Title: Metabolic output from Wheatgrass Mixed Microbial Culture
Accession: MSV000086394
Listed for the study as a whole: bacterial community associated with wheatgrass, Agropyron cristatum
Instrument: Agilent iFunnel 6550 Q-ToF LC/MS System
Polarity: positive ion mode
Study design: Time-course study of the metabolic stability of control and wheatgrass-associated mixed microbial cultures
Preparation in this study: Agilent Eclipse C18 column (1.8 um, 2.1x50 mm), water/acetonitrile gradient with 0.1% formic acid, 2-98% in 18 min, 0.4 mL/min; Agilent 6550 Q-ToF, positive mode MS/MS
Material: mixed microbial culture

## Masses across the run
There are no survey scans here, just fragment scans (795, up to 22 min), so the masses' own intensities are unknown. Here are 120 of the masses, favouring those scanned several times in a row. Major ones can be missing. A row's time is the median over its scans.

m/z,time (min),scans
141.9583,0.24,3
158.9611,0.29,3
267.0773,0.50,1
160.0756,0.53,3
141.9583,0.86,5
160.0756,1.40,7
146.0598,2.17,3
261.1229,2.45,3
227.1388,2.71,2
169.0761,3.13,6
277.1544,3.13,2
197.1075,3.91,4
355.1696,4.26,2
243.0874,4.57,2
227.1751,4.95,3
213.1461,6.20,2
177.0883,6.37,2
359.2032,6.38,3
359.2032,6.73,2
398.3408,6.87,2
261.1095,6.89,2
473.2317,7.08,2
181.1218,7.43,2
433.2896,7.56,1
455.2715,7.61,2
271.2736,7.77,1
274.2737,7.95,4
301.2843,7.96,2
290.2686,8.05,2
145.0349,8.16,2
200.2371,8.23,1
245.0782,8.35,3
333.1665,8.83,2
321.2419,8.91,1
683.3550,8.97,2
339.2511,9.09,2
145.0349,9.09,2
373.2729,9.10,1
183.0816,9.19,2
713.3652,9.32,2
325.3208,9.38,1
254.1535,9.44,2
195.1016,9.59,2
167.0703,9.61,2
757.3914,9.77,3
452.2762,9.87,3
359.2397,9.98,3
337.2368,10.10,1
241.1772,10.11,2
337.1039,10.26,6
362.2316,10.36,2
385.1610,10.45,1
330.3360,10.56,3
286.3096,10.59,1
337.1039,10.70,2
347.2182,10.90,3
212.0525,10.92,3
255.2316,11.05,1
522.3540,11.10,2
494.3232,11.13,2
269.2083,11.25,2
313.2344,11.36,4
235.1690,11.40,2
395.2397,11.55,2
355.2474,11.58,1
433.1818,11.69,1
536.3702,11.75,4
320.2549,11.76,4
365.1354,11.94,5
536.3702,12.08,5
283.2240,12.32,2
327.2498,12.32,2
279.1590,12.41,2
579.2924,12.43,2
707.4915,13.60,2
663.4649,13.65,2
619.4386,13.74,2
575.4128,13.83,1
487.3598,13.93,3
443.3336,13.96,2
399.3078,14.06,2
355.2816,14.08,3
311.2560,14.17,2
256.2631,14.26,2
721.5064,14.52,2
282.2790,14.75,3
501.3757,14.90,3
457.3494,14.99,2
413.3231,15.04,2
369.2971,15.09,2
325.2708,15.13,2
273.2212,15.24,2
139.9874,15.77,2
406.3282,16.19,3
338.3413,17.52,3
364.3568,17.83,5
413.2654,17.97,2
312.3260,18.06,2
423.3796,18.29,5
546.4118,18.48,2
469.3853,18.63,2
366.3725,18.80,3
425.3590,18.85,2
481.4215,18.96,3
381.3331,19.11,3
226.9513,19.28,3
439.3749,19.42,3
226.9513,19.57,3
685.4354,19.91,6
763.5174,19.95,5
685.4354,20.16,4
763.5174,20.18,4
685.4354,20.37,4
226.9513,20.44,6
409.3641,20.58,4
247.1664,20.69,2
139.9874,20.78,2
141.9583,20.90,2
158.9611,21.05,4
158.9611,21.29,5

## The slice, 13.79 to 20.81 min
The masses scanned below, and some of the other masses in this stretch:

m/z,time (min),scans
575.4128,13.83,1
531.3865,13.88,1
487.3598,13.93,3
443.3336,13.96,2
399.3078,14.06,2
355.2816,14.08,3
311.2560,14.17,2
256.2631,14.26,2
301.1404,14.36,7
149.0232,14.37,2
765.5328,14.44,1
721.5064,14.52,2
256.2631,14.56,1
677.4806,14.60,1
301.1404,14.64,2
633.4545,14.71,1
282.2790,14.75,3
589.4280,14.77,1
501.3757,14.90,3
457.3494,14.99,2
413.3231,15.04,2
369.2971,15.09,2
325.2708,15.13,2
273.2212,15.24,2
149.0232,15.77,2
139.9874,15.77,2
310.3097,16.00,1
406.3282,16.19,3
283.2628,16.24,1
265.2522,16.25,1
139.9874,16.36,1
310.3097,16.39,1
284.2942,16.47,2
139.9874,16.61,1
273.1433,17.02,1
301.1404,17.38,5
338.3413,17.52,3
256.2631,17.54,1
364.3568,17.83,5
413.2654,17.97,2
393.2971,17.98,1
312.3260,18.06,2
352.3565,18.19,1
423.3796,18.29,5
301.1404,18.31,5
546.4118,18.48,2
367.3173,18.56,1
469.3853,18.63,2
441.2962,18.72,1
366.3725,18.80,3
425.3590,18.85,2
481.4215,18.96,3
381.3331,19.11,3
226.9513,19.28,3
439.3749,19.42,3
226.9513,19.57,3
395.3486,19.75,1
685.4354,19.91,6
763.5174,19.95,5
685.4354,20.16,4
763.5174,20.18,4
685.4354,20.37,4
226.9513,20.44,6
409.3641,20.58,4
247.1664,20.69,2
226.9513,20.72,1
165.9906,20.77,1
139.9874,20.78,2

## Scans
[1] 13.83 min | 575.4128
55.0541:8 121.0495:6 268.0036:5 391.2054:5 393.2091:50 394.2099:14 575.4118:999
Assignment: Ion C29H60NaO9+, likely [M+Na]+ of C29H60O9; structure open. Likely class: Organooxygen compounds.
Possible structures for C29H60O9 [M+Na]+ (probability):
- CCCCCCCCCCCCCOCCOCCOCCOCCOCCOCCOCCOCCO, p=18%
- CCCCCCCCCCCC(C)OCCOCCOCCOCCOCCOCCOCCOCCO, p=9%
- CC(C)CCCCCCCCCCOCCOCCOCCOCCOCCOCCOCCOCCO, p=5%
- something else, p=68%
Peaks:
- 55.0541 = C4H7+
- 121.0495 = C4H9O4+
- 393.2091 = C16H34NaO9+
- 575.4118 = precursor

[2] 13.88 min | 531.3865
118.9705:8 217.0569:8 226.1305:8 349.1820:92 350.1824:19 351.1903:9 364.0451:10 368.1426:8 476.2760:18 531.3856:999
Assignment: Tentative composition C27H56NaO8+. A better scan would help confirm this.
Possible structures for C27H56O8 [M+Na]+ (probability):
- CCCCCCCCCCCCCOCCOCCOCCOCCOCCOCCOCCO, p=22%
- CC(C)CCCCCCCCCCOCCOCCOCCOCCOCCOCCOCCO, p=7%
- CCCCC(CCCC)(CCCC)OCCOCCOCCOCCOCCOCCOCCO, p=3%
- something else, p=68%
Peaks:
- 349.1820 = C14H30NaO8+
- 531.3856 = precursor

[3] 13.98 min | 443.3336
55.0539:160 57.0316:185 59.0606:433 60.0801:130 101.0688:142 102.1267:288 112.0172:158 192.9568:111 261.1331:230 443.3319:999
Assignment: Fragments with one fitting formula: 60.0801 C3H10N+, 59.0606 C2H7N2+, 55.0539 C4H7+.

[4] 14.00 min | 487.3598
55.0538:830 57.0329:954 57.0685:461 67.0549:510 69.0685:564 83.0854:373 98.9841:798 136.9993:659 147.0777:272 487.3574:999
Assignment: Fragments with one fitting formula: 83.0854 C6H11+, 57.0329 C3H5O+, 55.0538 C4H7+.

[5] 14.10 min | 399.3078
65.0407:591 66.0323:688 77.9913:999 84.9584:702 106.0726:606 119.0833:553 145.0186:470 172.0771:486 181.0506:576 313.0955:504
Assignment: Unassigned.

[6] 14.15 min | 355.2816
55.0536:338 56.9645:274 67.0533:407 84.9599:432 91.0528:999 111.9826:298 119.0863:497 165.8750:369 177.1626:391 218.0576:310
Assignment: Fragments with one fitting formula: 55.0536 C4H7+.

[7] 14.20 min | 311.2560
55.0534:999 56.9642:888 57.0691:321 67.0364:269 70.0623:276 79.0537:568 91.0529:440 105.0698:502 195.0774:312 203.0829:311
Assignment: Fragments with one fitting formula: 105.0698 C8H9+, 79.0537 C6H7+, 57.0691 C4H9+, 55.0534 C4H7+.

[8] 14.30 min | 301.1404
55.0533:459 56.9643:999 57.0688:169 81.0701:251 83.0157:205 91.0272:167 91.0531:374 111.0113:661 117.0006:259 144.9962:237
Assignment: Tentative composition C16H22NaO4+. Some main peaks are unassigned, so the spectrum may be mixed.

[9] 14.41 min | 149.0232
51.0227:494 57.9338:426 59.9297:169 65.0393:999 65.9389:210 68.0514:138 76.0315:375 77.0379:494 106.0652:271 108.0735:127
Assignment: Composition C8H5O3+; not identified further.
Peaks:
- 51.0227 = C4H3+ (loss of C4H2O3)
- 65.0393 = C5H5+ (loss of C3O3)
- 76.0315 = C6H4+•
- 77.0379 = C6H5+ (loss of C2O3)

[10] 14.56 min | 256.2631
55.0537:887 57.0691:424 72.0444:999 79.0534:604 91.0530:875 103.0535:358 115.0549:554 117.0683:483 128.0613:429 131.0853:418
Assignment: Tentative composition C16H34NO+. This spectrum alone may not be enough to confirm it.

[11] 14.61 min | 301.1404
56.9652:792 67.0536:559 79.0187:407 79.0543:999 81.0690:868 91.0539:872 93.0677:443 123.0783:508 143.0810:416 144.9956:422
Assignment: Composition C16H22NaO4+; not identified further.
Peaks:
- 67.0536 = C5H7+
- 79.0187 = C5H3O+
- 79.0543 = C6H7+
- 81.0690 = C6H9+
- 91.0539 = C7H7+
- 123.0783 = C6H12NaO+

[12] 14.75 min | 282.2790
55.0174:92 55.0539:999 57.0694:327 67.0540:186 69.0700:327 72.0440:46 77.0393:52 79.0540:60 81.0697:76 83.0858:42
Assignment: Composition C18H36NO+; not identified further. Likely class: Fatty Acyls.
Peaks:
- 55.0174 = C3H3O+
- 55.0539 = C4H7+
- 57.0694 = C4H9+
- 67.0540 = C5H7+
- 69.0700 = C5H9+
- 72.0440 = C3H6NO+
- 77.0393 = C6H5+
- 79.0540 = C6H7+
- 81.0697 = C6H9+
- 83.0858 = C6H11+

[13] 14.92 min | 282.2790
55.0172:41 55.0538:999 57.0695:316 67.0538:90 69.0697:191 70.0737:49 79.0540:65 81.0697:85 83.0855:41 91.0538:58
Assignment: Composition C18H36NO+; not identified further. Likely class: Fatty Acyls.
Peaks:
- 55.0172 = C3H3O+
- 55.0538 = C4H7+
- 57.0695 = C4H9+
- 67.0538 = C5H7+
- 69.0697 = C5H9+
- 79.0540 = C6H7+
- 81.0697 = C6H9+
- 83.0855 = C6H11+
- 91.0538 = C7H7+

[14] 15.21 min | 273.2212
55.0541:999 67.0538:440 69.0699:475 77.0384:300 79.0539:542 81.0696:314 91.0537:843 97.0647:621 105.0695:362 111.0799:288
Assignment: Ion C19H29O+, likely [M+H]+ of C19H28O; structure open.
Peaks:
- 55.0541 = C4H7+
- 67.0538 = C5H7+
- 69.0699 = C5H9+
- 77.0384 = C6H5+
- 79.0539 = C6H7+
- 81.0696 = C6H9+
- 91.0537 = C7H7+
- 97.0647 = C6H9O+
- 105.0695 = C8H9+
- 111.0799 = C7H11O+

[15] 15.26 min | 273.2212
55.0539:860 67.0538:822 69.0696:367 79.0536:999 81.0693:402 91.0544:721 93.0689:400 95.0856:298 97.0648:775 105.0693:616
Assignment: Ion C19H29O+, likely [M+H]+ of C19H28O; structure open.
Peaks:
- 55.0539 = C4H7+
- 67.0538 = C5H7+
- 69.0696 = C5H9+
- 79.0536 = C6H7+
- 81.0693 = C6H9+
- 91.0544 = C7H7+
- 93.0689 = C7H9+
- 95.0856 = C7H11+
- 97.0648 = C6H9O+
- 105.0693 = C8H9+

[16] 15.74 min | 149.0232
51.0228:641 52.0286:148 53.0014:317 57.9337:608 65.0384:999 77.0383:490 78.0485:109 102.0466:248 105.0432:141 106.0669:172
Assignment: Composition C8H5O3+; not identified further.
Peaks:
- 51.0228 = C4H3+ (loss of C4H2O3)
- 53.0014 = C3HO+ (loss of C5H4O2)
- 65.0384 = C5H5+ (loss of C3O3)
- 77.0383 = C6H5+ (loss of C2O3)

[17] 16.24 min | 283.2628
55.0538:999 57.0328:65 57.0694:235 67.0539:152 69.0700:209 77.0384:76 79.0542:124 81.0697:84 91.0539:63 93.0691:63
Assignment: Composition C18H35O2+; not identified further. Likely class: Fatty Acyls.
Peaks:
- 55.0538 = C4H7+
- 57.0328 = C3H5O+
- 57.0694 = C4H9+
- 67.0539 = C5H7+
- 69.0700 = C5H9+
- 77.0384 = C6H5+
- 79.0542 = C6H7+
- 81.0697 = C6H9+
- 91.0539 = C7H7+
- 93.0691 = C7H9+

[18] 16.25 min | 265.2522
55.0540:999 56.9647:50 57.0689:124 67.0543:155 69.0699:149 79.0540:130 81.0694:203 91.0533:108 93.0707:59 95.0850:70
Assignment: Composition C18H33O+; not identified further.
Peaks:
- 55.0540 = C4H7+
- 57.0689 = C4H9+
- 67.0543 = C5H7+
- 69.0699 = C5H9+
- 79.0540 = C6H7+
- 81.0694 = C6H9+
- 91.0533 = C7H7+
- 93.0707 = C7H9+
- 95.0850 = C7H11+

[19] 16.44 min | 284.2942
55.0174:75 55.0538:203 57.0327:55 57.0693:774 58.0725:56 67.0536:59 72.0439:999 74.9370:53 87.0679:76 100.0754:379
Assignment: Ion C18H38NO+, likely [M+H]+ of C18H37NO; structure open. Likely class: Fatty Acyls.
Peaks:
- 55.0174 = C3H3O+
- 55.0538 = C4H7+
- 57.0327 = C3H5O+
- 57.0693 = C4H9+
- 67.0536 = C5H7+
- 72.0439 = C3H6NO+
- 100.0754 = C5H10NO+

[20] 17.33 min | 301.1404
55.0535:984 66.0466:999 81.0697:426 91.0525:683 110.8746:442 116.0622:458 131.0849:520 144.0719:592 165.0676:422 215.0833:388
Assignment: Composition C16H22NaO4+; not identified further.
Peaks:
- 55.0535 = C4H7+
- 81.0697 = C6H9+
- 116.0622 = C9H8+•
- 131.0849 = C10H11+

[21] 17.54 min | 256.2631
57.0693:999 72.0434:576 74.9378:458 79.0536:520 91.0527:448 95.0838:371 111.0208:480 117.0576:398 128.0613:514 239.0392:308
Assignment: Tentative composition C16H34NO+. Some main peaks are unassigned, so the spectrum may be mixed.

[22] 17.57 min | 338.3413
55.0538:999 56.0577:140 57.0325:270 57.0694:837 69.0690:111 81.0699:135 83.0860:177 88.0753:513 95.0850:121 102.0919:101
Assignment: Ion C22H44NO+, likely [M+H]+ of C22H43NO; structure open.
Possible structures for C22H43NO [M+H]+ (probability):
- N-cyclohexylhexadecanamide, CCCCCCCCCCCCCCCC(=O)NC1CCCCC1, p=50%
- something else, p=50%
Peaks:
- 55.0538 = C4H7+
- 57.0325 = C3H5O+
- 57.0694 = C4H9+
- 69.0690 = C5H9+
- 81.0699 = C6H9+
- 83.0860 = C6H11+
- 88.0753 = C4H10NO+
- 95.0850 = C7H11+
- 102.0919 = C5H12NO+

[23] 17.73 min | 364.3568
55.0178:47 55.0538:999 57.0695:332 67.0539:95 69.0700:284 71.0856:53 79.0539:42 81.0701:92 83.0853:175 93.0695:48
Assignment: Composition C24H46NO+; not identified further.
Peaks:
- 55.0178 = C3H3O+
- 55.0538 = C4H7+
- 57.0695 = C4H9+
- 67.0539 = C5H7+
- 69.0700 = C5H9+
- 71.0856 = C5H11+
- 79.0539 = C6H7+
- 81.0701 = C6H9+
- 83.0853 = C6H11+
- 93.0695 = C7H9+

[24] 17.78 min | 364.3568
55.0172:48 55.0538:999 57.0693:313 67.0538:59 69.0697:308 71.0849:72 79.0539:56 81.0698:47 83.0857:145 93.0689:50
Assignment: Composition C24H46NO+; not identified further.
Peaks:
- 55.0172 = C3H3O+
- 55.0538 = C4H7+
- 57.0693 = C4H9+
- 67.0538 = C5H7+
- 69.0697 = C5H9+
- 71.0849 = C5H11+
- 79.0539 = C6H7+
- 81.0698 = C6H9+
- 83.0857 = C6H11+
- 93.0689 = C7H9+

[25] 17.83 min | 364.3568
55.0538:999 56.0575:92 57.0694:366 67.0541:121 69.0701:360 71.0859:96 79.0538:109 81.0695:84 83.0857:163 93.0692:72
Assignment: Composition C24H46NO+; not identified further.
Peaks:
- 55.0538 = C4H7+
- 57.0694 = C4H9+
- 67.0541 = C5H7+
- 69.0701 = C5H9+
- 71.0859 = C5H11+
- 79.0538 = C6H7+
- 81.0695 = C6H9+
- 83.0857 = C6H11+
- 93.0692 = C7H9+

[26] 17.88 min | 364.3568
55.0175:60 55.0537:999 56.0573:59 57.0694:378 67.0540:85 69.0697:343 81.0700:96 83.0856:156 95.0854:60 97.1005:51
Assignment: Composition C24H46NO+; not identified further.
Peaks:
- 55.0175 = C3H3O+
- 55.0537 = C4H7+
- 57.0694 = C4H9+
- 67.0540 = C5H7+
- 69.0697 = C5H9+
- 81.0700 = C6H9+
- 83.0856 = C6H11+
- 95.0854 = C7H11+
- 97.1005 = C7H13+

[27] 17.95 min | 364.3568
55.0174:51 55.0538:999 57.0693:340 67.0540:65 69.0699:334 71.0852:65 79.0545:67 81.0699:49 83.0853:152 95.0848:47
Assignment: Composition C24H46NO+; not identified further.
Peaks:
- 55.0174 = C3H3O+
- 55.0538 = C4H7+
- 57.0693 = C4H9+
- 67.0540 = C5H7+
- 69.0699 = C5H9+
- 71.0852 = C5H11+
- 79.0545 = C6H7+
- 81.0699 = C6H9+
- 83.0853 = C6H11+
- 95.0848 = C7H11+

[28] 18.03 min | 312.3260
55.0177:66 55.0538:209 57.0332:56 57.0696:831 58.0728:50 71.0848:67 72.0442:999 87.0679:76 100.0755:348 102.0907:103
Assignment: Ion C20H42NO+, likely [M+H]+ of C20H41NO; structure open. Likely class: Fatty Acyls.
Possible structures for C20H41NO [M+H]+ (probability):
- N,N-dimethyloctadecanamide, CCCCCCCCCCCCCCCCCC(=O)N(C)C, p=43%
- something else, p=57%
Peaks:
- 55.0177 = C3H3O+
- 55.0538 = C4H7+
- 57.0332 = C3H5O+
- 57.0696 = C4H9+
- 71.0848 = C5H11+
- 72.0442 = C3H6NO+
- 100.0755 = C5H10NO+
- 102.0907 = C5H12NO+

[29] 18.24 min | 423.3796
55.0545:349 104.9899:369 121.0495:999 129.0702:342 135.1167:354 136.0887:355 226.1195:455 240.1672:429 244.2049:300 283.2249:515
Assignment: Fragments with one fitting formula: 135.1167 C10H15+, 129.0702 C10H9+, 55.0545 C4H7+.

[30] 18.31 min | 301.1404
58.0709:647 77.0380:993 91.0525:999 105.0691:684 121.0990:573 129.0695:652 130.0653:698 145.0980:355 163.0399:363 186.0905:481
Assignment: Composition C16H22NaO4+; not identified further.
Peaks:
- 77.0380 = C6H5+
- 105.0691 = C8H9+
- 129.0695 = C10H9+

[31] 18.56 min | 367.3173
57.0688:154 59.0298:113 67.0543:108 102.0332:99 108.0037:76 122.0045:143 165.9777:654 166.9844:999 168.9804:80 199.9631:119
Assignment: Fragments with one fitting formula: 102.0332 C7H4N+, 67.0543 C5H7+.

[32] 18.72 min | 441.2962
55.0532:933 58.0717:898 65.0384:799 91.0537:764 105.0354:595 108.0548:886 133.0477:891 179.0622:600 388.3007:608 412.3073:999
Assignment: Fragments with one fitting formula: 108.0548 C5H6N3+, 91.0537 C7H7+, 65.0384 C5H5+.

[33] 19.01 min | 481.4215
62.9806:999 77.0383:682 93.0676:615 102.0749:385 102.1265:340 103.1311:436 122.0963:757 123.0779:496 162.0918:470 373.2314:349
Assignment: Fragments with one fitting formula: 122.0963 C8H12N+, 77.0383 C6H5+.

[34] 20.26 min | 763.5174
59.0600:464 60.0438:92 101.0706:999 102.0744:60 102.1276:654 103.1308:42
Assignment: Fragments with one fitting formula: 102.1276 C6H16N+, 101.0706 C4H9N2O+, 60.0438 C2H6NO+, 59.0600 C2H7N2+.

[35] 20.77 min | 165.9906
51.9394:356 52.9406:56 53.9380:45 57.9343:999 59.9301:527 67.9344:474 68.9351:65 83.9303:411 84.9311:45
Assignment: Likely inorganic or metal-containing ion.

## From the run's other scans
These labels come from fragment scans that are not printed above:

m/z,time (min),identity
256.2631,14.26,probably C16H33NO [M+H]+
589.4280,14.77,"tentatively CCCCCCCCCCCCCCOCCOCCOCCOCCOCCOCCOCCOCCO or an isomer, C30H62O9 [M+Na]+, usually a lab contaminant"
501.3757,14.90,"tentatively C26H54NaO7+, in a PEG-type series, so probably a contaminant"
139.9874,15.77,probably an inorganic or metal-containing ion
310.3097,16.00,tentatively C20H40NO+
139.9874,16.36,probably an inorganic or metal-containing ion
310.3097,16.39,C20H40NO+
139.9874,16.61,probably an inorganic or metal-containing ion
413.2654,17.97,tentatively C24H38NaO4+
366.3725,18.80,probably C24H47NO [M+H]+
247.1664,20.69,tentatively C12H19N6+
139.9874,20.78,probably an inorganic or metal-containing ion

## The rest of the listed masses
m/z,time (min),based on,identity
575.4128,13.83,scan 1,"probably C29H60O9 [M+Na]+, in a PEG-type series, so probably a contaminant"
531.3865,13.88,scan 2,"tentatively C27H56NaO8+, in a PEG-type series, so probably a contaminant"
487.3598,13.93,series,"probably an ethoxylated polymer, in a series 44.026 Da apart in neutral mass"
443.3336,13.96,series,"probably an ethoxylated polymer, in a series 44.026 Da apart in neutral mass"
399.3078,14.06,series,"probably an ethoxylated polymer, in a series 44.026 Da apart in neutral mass"
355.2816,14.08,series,"probably an ethoxylated polymer, in a series 44.026 Da apart in neutral mass"
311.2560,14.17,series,"probably an ethoxylated polymer, in a series 44.026 Da apart in neutral mass"
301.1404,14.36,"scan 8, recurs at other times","tentatively C16H22NaO4+ (the spectrum may be mixed) (perhaps background, or a peak's tail)"
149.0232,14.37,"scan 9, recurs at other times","C8H5O3+ (perhaps background, or a peak's tail)"
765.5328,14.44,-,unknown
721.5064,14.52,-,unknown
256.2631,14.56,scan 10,tentatively C16H34NO+
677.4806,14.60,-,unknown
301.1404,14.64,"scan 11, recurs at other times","C16H22NaO4+ (perhaps background, or a peak's tail)"
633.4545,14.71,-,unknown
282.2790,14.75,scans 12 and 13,C18H36NO+
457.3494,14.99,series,"probably an ethoxylated polymer, in a series 44.026 Da apart in neutral mass"
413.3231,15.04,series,"probably an ethoxylated polymer, in a series 44.026 Da apart in neutral mass"
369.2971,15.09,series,"probably an ethoxylated polymer, in a series 44.026 Da apart in neutral mass"
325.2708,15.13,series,"probably an ethoxylated polymer, in a series 44.026 Da apart in neutral mass"
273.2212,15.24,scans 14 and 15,probably C19H28O [M+H]+
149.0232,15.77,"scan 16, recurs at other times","C8H5O3+ (perhaps background, or a peak's tail)"
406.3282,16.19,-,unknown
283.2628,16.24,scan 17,C18H35O2+
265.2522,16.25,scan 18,C18H33O+
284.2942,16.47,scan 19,probably C18H37NO [M+H]+
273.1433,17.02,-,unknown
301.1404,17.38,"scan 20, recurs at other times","C16H22NaO4+ (perhaps background, or a peak's tail)"
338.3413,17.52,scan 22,probably C22H43NO [M+H]+
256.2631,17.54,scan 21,tentatively C16H34NO+ (the spectrum may be mixed)
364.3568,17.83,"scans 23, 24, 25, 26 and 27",C24H46NO+
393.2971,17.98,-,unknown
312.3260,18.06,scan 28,probably C20H41NO [M+H]+
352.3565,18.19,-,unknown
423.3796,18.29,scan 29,unknown
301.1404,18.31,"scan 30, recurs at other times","C16H22NaO4+ (perhaps background, or a peak's tail)"
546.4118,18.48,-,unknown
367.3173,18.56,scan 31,unknown
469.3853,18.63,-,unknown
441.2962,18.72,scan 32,unknown
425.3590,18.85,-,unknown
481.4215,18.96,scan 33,unknown
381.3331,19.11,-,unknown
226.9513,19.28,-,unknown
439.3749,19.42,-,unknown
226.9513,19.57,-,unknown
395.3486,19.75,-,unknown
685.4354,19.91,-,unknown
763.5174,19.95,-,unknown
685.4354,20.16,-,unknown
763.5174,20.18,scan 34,unknown
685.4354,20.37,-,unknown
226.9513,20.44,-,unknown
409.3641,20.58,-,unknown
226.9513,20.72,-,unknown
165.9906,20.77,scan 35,probably an inorganic or metal-containing ion